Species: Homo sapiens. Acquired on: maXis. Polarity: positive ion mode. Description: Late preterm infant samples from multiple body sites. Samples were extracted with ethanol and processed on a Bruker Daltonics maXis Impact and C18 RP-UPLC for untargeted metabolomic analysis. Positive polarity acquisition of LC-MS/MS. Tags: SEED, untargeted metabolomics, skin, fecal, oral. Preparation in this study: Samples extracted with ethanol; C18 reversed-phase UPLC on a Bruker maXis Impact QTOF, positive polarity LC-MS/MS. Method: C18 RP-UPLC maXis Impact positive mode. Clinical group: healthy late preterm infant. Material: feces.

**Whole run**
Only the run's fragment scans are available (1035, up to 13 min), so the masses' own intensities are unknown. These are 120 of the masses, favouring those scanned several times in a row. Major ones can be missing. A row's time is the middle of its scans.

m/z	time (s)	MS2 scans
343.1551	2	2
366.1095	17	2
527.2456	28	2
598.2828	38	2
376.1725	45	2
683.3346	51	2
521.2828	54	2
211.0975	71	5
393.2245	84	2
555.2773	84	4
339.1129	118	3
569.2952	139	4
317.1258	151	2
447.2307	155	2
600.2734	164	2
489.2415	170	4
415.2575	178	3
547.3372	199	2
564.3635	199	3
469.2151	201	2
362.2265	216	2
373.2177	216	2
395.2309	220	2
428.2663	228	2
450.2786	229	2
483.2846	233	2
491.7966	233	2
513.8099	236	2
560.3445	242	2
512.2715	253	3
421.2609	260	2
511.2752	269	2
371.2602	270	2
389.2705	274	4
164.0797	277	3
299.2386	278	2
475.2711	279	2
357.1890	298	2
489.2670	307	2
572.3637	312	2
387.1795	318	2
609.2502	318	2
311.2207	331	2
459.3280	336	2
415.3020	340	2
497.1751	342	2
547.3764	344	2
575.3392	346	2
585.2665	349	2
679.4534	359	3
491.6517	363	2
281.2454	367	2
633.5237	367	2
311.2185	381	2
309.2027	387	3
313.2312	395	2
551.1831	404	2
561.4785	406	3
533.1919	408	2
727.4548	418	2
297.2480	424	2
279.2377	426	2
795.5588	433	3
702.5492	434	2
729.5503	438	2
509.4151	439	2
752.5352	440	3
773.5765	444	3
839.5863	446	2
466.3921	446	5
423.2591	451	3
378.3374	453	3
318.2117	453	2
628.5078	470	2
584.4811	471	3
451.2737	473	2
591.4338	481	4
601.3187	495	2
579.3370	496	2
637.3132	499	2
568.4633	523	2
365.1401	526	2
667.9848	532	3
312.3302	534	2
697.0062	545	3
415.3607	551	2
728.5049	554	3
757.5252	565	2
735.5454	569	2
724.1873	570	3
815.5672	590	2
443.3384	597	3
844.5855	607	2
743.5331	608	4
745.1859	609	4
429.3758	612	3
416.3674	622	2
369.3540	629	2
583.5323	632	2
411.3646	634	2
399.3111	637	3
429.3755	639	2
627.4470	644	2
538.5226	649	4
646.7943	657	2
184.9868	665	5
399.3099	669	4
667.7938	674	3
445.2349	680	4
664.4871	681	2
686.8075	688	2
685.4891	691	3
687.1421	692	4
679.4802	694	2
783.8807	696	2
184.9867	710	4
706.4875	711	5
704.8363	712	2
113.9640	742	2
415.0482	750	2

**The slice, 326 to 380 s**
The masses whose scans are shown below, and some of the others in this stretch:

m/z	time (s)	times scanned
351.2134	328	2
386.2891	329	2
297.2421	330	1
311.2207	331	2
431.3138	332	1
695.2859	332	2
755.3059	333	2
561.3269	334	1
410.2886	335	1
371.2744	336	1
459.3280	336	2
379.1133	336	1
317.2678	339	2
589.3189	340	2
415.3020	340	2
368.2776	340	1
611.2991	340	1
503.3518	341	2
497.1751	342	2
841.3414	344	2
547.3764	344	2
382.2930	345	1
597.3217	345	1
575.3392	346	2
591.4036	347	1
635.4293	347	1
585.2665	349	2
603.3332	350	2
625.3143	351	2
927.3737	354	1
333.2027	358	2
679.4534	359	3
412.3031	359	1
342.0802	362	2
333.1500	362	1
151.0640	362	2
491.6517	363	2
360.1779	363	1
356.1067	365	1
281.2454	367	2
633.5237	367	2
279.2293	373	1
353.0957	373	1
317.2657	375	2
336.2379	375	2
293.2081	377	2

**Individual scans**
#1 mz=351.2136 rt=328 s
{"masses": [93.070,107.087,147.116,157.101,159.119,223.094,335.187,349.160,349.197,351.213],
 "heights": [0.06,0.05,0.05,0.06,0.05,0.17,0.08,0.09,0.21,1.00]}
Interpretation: Composition C20H31O5+; not identified further. This scan alone may not settle the call.

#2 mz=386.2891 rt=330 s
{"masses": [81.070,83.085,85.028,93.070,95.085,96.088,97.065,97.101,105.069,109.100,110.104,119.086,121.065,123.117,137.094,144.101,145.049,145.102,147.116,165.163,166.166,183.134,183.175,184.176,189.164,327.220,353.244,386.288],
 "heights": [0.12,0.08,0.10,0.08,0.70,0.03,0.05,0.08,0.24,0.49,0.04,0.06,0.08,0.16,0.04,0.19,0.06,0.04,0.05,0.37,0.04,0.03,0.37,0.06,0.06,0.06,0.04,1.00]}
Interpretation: Ion C21H40NO5+, likely [M+H]+ of C21H39NO5; structure open. This scan alone may not settle the call. Confidence 0.78.
Assigned peaks: 386.288 precursor; 327.220 C18H31O5+ (loss of C3H9N); 189.164 C14H21+; 183.175 C12H23O+; 165.163 C12H21+; 147.116 C11H15+; 145.049 C6H9O4+; 144.101 C7H14NO2+; 123.117 C9H15+; 121.065 C8H9O+; 119.086 C9H11+; 109.100 C8H13+; 105.069 C8H9+; 97.101 C7H13+; 97.065 C6H9O+; 95.085 C7H11+; 93.070 C7H9+; 85.028 C4H5O2+; 83.085 C6H11+; 81.070 C6H9+

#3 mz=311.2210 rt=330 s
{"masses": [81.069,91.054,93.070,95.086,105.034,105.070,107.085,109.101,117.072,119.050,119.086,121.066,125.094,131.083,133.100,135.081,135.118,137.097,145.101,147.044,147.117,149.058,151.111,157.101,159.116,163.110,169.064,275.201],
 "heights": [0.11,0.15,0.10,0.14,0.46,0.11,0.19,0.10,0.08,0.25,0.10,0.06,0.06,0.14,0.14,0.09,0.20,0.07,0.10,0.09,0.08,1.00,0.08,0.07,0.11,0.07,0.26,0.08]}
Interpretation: Ion C18H31O4+, likely [M+H]+ of C18H30O4; structure open. This scan alone may not settle the call. Confidence 0.71.
Candidates for C18H30O4 [M+H]+, with the chance of each: Sterebin A, CC(=O)C=CC1C(C)(O)C(O)C(O)C2C(C)(C)CCCC21C 0.24; none of these 0.76
Assigned peaks: 275.201 C18H27O2+ (loss of 2 H2O); 159.116 C12H15+; 157.101 C12H13+; 151.111 C10H15O+; 147.117 C11H15+; 147.044 C9H7O2+; 145.101 C11H13+; 137.097 C9H13O+; 135.118 C10H15+; 135.081 C9H11O+; 121.066 C8H9O+; 119.086 C9H11+; 119.050 C8H7O+; 117.072 C9H9+; 109.101 C8H13+; 107.085 C8H11+; 105.070 C8H9+; 105.034 C7H5O+; 95.086 C7H11+; 93.070 C7H9+; 91.054 C7H7+; 81.069 C6H9+

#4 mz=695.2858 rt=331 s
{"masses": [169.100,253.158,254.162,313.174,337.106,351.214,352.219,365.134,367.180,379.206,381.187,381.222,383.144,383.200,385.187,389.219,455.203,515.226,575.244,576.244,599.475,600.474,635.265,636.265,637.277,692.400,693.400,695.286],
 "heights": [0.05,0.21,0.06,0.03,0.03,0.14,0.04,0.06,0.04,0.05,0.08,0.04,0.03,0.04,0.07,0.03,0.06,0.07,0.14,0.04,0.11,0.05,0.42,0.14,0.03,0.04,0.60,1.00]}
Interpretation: Best ion formula, uncertain: C32H48NaO15+. Confidence 0.58.
Assigned peaks: 695.286 precursor; 635.265 C30H44NaO13+ (loss of C2H4O2); 515.226 C26H36NaO9+; 455.203 C24H32NaO7+; 383.144 C20H24NaO6+; 367.180 C19H27O7+

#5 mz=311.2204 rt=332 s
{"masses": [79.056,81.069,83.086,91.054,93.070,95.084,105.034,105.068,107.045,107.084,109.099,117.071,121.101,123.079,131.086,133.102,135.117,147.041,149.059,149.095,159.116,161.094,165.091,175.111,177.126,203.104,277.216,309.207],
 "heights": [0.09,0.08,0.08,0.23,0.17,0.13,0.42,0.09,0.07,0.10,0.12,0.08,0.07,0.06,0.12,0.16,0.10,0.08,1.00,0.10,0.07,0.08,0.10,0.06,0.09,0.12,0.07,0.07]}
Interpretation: Composition C18H31O4+; not identified further. This scan alone may not settle the call. Confidence 0.96.
Assigned peaks: 177.126 C12H17O+; 165.091 C10H13O2+; 159.116 C12H15+; 149.095 C10H13O+; 149.059 C9H9O2+; 135.117 C10H15+; 133.102 C10H13+; 131.086 C10H11+; 123.079 C8H11O+; 121.101 C9H13+; 117.071 C9H9+; 107.084 C8H11+; 105.034 C7H5O+; 95.084 C7H11+; 93.070 C7H9+; 91.054 C7H7+; 83.086 C6H11+; 81.069 C6H9+; 79.056 C6H7+

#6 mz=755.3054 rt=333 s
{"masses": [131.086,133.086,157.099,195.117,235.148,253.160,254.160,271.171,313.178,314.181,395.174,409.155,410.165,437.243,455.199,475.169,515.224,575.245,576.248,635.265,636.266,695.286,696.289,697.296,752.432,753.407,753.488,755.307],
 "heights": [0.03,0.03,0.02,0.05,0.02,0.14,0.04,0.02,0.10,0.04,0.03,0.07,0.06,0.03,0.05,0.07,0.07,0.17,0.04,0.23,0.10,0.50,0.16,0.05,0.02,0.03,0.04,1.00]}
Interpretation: Neutral losses: C2H4O2 to 695.286, C6H12O6 to 575.245. No confident formula. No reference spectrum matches.

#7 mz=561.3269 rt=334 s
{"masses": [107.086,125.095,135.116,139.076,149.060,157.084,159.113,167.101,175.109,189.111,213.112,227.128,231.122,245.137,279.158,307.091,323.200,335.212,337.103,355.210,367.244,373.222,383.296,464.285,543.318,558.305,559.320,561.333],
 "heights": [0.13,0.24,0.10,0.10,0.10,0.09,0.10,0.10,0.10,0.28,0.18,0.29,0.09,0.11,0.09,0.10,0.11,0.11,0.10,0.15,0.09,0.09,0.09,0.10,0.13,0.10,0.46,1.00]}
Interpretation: Composition C28H49O11+; not identified further. This scan alone may not settle the call. Confidence 0.90.
Assigned peaks: 561.333 precursor; 543.318 C28H47O10+ (loss of H2O); 383.296 C26H39O2+; 373.222 C19H33O7+; 355.210 C19H31O6+; 335.212 C16H31O7+; 279.158 C16H23O4+; 245.137 C12H21O5+; 231.122 C11H19O5+; 227.128 C12H19O4+; 213.112 C11H17O4+; 189.111 C9H17O4+; 149.060 C9H9O2+; 139.076 C8H11O2+; 135.116 C10H15+; 125.095 C8H13O+; 107.086 C8H11+

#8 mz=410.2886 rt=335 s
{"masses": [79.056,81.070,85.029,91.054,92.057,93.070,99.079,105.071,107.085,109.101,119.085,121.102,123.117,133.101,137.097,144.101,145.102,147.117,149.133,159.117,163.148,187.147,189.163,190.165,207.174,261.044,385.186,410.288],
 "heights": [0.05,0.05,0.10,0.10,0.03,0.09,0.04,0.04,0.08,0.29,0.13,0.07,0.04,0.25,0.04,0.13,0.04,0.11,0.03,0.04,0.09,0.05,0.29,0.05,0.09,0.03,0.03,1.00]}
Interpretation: Ion C23H40NO5+, likely [M+H]+ of C23H39NO5; structure open. Confidence 0.82.
Assigned peaks: 410.288 precursor; 207.174 C14H23O+; 189.163 C14H21+; 187.147 C14H19+; 163.148 C12H19+; 159.117 C12H15+; 149.133 C11H17+; 147.117 C11H15+; 144.101 C7H14NO2+; 137.097 C9H13O+; 133.101 C10H13+; 123.117 C9H15+; 121.102 C9H13+; 119.085 C9H11+; 109.101 C8H13+; 107.085 C8H11+; 105.071 C8H9+; 93.070 C7H9+; 91.054 C7H7+; 85.029 C4H5O2+; 81.070 C6H9+; 79.056 C6H7+

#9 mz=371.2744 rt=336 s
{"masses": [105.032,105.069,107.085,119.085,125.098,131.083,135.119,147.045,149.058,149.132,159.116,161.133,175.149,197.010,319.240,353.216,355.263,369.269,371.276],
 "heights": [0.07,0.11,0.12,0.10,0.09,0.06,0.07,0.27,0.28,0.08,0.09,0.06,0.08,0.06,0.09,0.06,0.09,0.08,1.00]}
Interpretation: By mass alone: 135.119 C10H15+, 125.098 C8H13O+. No confident formula. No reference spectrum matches.

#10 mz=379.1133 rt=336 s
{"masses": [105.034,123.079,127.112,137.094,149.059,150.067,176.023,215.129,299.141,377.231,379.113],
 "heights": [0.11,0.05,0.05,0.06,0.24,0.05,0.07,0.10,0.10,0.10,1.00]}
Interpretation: Best ion formula, uncertain: C20H20NaO6+. This scan alone may not settle the call. Confidence 0.70.
Assigned peaks: 379.113 precursor; 127.112 C8H15O+; 123.079 C6H12NaO+; 105.034 C7H5O+

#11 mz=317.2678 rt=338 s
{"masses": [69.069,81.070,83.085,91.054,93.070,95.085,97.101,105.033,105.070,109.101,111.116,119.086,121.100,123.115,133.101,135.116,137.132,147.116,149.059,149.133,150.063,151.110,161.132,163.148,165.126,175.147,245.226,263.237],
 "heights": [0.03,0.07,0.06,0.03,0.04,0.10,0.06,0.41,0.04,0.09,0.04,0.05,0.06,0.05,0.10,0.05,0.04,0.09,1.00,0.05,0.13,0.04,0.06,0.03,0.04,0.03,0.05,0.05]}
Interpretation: Ion C18H37O4+, likely [M+H]+ of C18H36O4; structure open.

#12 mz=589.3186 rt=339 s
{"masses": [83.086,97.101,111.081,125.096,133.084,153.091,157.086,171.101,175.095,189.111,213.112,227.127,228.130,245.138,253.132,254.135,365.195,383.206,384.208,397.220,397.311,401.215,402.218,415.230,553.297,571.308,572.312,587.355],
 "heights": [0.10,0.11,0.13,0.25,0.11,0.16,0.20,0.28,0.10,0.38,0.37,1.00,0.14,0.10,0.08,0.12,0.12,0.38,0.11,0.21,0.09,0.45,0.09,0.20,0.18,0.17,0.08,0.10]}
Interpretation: Best ion formula, uncertain: C29H49O12+.
Assigned peaks: 571.308 C29H47O11+ (loss of H2O); 553.297 C29H45O10+ (loss of 2 H2O); 415.230 C21H35O8+; 401.215 C20H33O8+; 397.311 C27H41O2+; 397.220 C21H33O7+; 383.206 C20H31O7+; 365.195 C20H29O6+; 245.138 C12H21O5+; 227.127 C12H19O4+; 213.112 C11H17O4+; 189.111 C9H17O4+; 171.101 C9H15O3+; 157.086 C8H13O3+; 153.091 C9H13O2+; 125.096 C8H13O+; 111.081 C7H11O+; 97.101 C7H13+; 83.086 C6H11+

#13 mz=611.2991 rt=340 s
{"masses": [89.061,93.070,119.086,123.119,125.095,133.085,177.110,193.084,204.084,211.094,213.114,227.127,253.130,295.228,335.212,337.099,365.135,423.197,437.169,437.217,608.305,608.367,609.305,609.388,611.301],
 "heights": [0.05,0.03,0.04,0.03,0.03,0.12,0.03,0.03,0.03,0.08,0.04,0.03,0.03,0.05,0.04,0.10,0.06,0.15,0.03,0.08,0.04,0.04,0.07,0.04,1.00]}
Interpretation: Best ion formula, uncertain: C29H48NaO12+.
Assigned peaks: 611.301 precursor; 423.197 C20H32NaO8+; 253.130 C10H21O7+; 213.114 C11H17O4+; 211.094 C9H16NaO4+; 193.084 C9H14NaO3+; 133.085 C6H13O3+; 123.119 C9H15+; 119.086 C9H11+; 93.070 C7H9+; 89.061 C4H9O2+

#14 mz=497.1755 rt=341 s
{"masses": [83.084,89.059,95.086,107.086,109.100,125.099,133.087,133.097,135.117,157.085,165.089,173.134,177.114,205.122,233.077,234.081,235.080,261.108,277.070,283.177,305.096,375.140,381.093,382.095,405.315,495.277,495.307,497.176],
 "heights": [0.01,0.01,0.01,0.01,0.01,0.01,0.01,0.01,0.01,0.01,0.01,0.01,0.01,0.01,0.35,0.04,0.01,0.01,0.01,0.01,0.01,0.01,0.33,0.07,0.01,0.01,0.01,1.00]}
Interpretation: Ion C25H30NaO9+, likely [M+Na]+ of C25H30O9; structure open. Confidence 0.91. Class: Benzene and substituted derivatives.
Assigned peaks: 497.176 precursor; 381.093 C19H18NaO7+; 233.077 C11H14NaO4+

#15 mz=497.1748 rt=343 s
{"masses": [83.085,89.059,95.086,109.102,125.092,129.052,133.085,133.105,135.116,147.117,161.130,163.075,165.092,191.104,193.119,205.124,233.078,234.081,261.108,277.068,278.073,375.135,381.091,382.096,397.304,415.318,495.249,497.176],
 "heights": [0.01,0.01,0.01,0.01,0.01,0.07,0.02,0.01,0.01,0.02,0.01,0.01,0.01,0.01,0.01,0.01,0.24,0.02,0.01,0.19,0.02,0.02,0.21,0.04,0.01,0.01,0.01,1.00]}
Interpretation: Ion C25H30NaO9+, likely [M+Na]+ of C25H30O9; structure open. Confidence 0.85. Class: Benzene and substituted derivatives. This scan alone may not settle the call.
Assigned peaks: 497.176 precursor; 381.091 C19H18NaO7+; 277.068 C12H14NaO6+; 233.078 C11H14NaO4+; 193.119 C10H18NaO2+; 191.104 C10H16NaO2+; 165.092 C10H13O2+; 147.117 C11H15+; 133.085 C6H13O3+; 129.052 C4H10NaO3+; 109.102 C8H13+; 95.086 C7H11+; 89.059 C4H9O2+; 83.085 C6H11+

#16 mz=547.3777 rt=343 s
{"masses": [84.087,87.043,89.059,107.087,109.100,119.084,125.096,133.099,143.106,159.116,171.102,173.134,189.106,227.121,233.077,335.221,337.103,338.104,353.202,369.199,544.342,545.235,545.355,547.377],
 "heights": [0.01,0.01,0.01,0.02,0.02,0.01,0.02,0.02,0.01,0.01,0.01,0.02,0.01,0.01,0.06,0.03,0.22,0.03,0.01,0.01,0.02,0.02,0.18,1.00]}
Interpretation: By mass alone: 107.087 C8H11+, 89.059 C4H9O2+, 87.043 C4H7O2+. No confident formula. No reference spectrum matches.

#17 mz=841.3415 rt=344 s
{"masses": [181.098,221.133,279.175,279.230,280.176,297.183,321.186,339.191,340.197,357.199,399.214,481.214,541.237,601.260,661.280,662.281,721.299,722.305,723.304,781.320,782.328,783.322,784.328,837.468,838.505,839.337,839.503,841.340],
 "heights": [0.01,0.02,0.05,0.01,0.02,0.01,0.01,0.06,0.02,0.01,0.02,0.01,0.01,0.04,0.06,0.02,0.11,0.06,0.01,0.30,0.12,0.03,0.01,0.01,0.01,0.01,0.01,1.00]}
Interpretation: Neutral losses: C2H4O2 to 781.320, C6H12O6 to 661.280. No confident formula. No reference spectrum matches.

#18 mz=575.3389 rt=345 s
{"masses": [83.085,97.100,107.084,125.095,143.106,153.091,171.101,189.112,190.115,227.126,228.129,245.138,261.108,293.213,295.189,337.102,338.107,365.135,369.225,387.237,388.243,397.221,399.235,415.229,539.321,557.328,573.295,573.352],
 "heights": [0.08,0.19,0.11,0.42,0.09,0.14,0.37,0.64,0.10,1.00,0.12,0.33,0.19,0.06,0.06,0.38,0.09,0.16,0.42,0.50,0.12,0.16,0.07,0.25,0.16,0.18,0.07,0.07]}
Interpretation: Best ion formula, uncertain: C29H51O11+.
Assigned peaks: 557.328 C29H49O10+ (loss of H2O); 539.321 C29H47O9+ (loss of 2 H2O); 415.229 C21H35O8+; 399.235 C21H35O7+; 397.221 C21H33O7+; 387.237 C20H35O7+; 369.225 C20H33O6+; 295.189 C17H27O4+; 293.213 C18H29O3+; 245.138 C12H21O5+; 227.126 C12H19O4+; 189.112 C9H17O4+; 171.101 C9H15O3+; 153.091 C9H13O2+; 143.106 C8H15O2+; 125.095 C8H13O+; 107.084 C8H11+; 97.100 C7H13+; 83.085 C6H11+

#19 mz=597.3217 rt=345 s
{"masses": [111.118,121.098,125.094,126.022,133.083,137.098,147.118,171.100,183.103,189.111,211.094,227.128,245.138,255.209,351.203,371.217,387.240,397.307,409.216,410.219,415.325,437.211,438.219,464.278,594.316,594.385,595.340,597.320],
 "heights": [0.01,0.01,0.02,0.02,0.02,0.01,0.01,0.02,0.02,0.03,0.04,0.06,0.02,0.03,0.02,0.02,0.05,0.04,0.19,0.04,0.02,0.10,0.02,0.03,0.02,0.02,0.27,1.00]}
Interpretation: Composition C29H50NaO11+; not identified further. This scan alone may not settle the call.

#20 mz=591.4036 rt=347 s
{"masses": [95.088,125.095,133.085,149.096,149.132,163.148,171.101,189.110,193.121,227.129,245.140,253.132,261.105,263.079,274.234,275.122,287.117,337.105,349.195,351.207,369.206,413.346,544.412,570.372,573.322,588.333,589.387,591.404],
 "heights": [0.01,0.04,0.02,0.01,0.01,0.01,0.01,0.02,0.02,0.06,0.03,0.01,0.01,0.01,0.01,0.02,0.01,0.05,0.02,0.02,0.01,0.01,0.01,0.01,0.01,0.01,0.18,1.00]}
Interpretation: By mass alone: 95.088 C7H11+. No confident formula. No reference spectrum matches.

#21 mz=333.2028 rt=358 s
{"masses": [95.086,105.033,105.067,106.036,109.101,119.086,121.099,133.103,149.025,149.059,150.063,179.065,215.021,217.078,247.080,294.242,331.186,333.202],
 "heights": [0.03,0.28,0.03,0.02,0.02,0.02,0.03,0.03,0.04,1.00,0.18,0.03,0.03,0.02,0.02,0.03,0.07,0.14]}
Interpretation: Composition C18H30NaO4+; not identified further. This ion alone may not settle the call. Confidence 0.91.

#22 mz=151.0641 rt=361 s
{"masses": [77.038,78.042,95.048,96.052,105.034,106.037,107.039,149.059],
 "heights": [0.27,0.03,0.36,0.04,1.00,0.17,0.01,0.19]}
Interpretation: Ion C6H7N4O+, likely [M+H]+ of C6H6N4O; structure open. Confidence 0.91.

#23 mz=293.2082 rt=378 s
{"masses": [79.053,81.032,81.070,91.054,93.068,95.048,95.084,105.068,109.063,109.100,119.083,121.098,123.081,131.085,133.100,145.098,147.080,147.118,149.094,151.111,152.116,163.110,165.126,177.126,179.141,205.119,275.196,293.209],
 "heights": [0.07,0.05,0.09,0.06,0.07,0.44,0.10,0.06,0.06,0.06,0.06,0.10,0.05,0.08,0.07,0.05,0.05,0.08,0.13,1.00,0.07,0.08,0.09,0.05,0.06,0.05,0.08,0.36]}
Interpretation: Composition C18H29O3+; not identified further. Confidence 1.00.
Assigned peaks: 293.209 precursor; 177.126 C12H17O+; 151.111 C10H15O+; 147.118 C11H15+; 147.080 C10H11O+; 133.100 C10H13+; 131.085 C10H11+; 123.081 C8H11O+; 109.100 C8H13+; 109.063 C7H9O+; 95.084 C7H11+; 95.048 C6H7O+; 91.054 C7H7+; 81.070 C6H9+; 81.032 C5H5O+; 79.053 C6H7+

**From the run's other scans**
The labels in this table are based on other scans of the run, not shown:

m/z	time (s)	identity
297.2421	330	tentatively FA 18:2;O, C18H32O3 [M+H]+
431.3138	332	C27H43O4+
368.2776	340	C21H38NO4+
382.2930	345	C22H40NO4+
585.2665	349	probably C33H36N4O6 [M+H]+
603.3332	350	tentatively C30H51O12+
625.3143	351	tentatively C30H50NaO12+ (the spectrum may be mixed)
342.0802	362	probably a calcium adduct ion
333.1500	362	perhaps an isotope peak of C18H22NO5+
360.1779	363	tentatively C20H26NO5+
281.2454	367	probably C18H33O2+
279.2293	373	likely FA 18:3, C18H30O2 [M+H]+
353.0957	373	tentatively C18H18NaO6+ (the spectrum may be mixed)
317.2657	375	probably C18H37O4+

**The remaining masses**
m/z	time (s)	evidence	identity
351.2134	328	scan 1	probably C20H31O5+
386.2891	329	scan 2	probably C21H39NO5 [M+H]+
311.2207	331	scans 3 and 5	probably C18H30O4 [M+H]+
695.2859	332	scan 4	tentatively C32H48NaO15+
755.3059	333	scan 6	unlabelled
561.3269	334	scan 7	probably C28H49O11+
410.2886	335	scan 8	probably C23H39NO5 [M+H]+
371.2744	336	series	likely an ethoxylated polymer, in a series with steps of C2H4O
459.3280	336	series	likely an ethoxylated polymer, in a series with steps of C2H4O
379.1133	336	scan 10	tentatively C20H20NaO6+
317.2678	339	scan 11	probably C18H36O4 [M+H]+
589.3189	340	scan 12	tentatively C29H49O12+
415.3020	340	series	likely an ethoxylated polymer, in a series with steps of C2H4O
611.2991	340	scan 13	tentatively C29H48NaO12+
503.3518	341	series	likely an ethoxylated polymer, in a series with steps of C2H4O
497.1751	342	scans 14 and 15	probably C25H30O9 [M+Na]+
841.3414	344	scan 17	unlabelled
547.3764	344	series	likely an ethoxylated polymer, in a series with steps of C2H4O
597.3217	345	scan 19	probably C29H50NaO11+
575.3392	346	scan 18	tentatively C29H51O11+
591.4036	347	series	likely an ethoxylated polymer, in a series with steps of C2H4O
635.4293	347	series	likely an ethoxylated polymer, in a series with steps of C2H4O
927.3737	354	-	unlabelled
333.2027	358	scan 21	probably C18H30NaO4+
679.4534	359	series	likely an ethoxylated polymer, in a series with steps of C2H4O
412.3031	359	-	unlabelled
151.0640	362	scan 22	probably C6H6N4O [M+H]+
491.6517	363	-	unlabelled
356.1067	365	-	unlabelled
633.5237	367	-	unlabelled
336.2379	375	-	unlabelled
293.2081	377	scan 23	C18H29O3+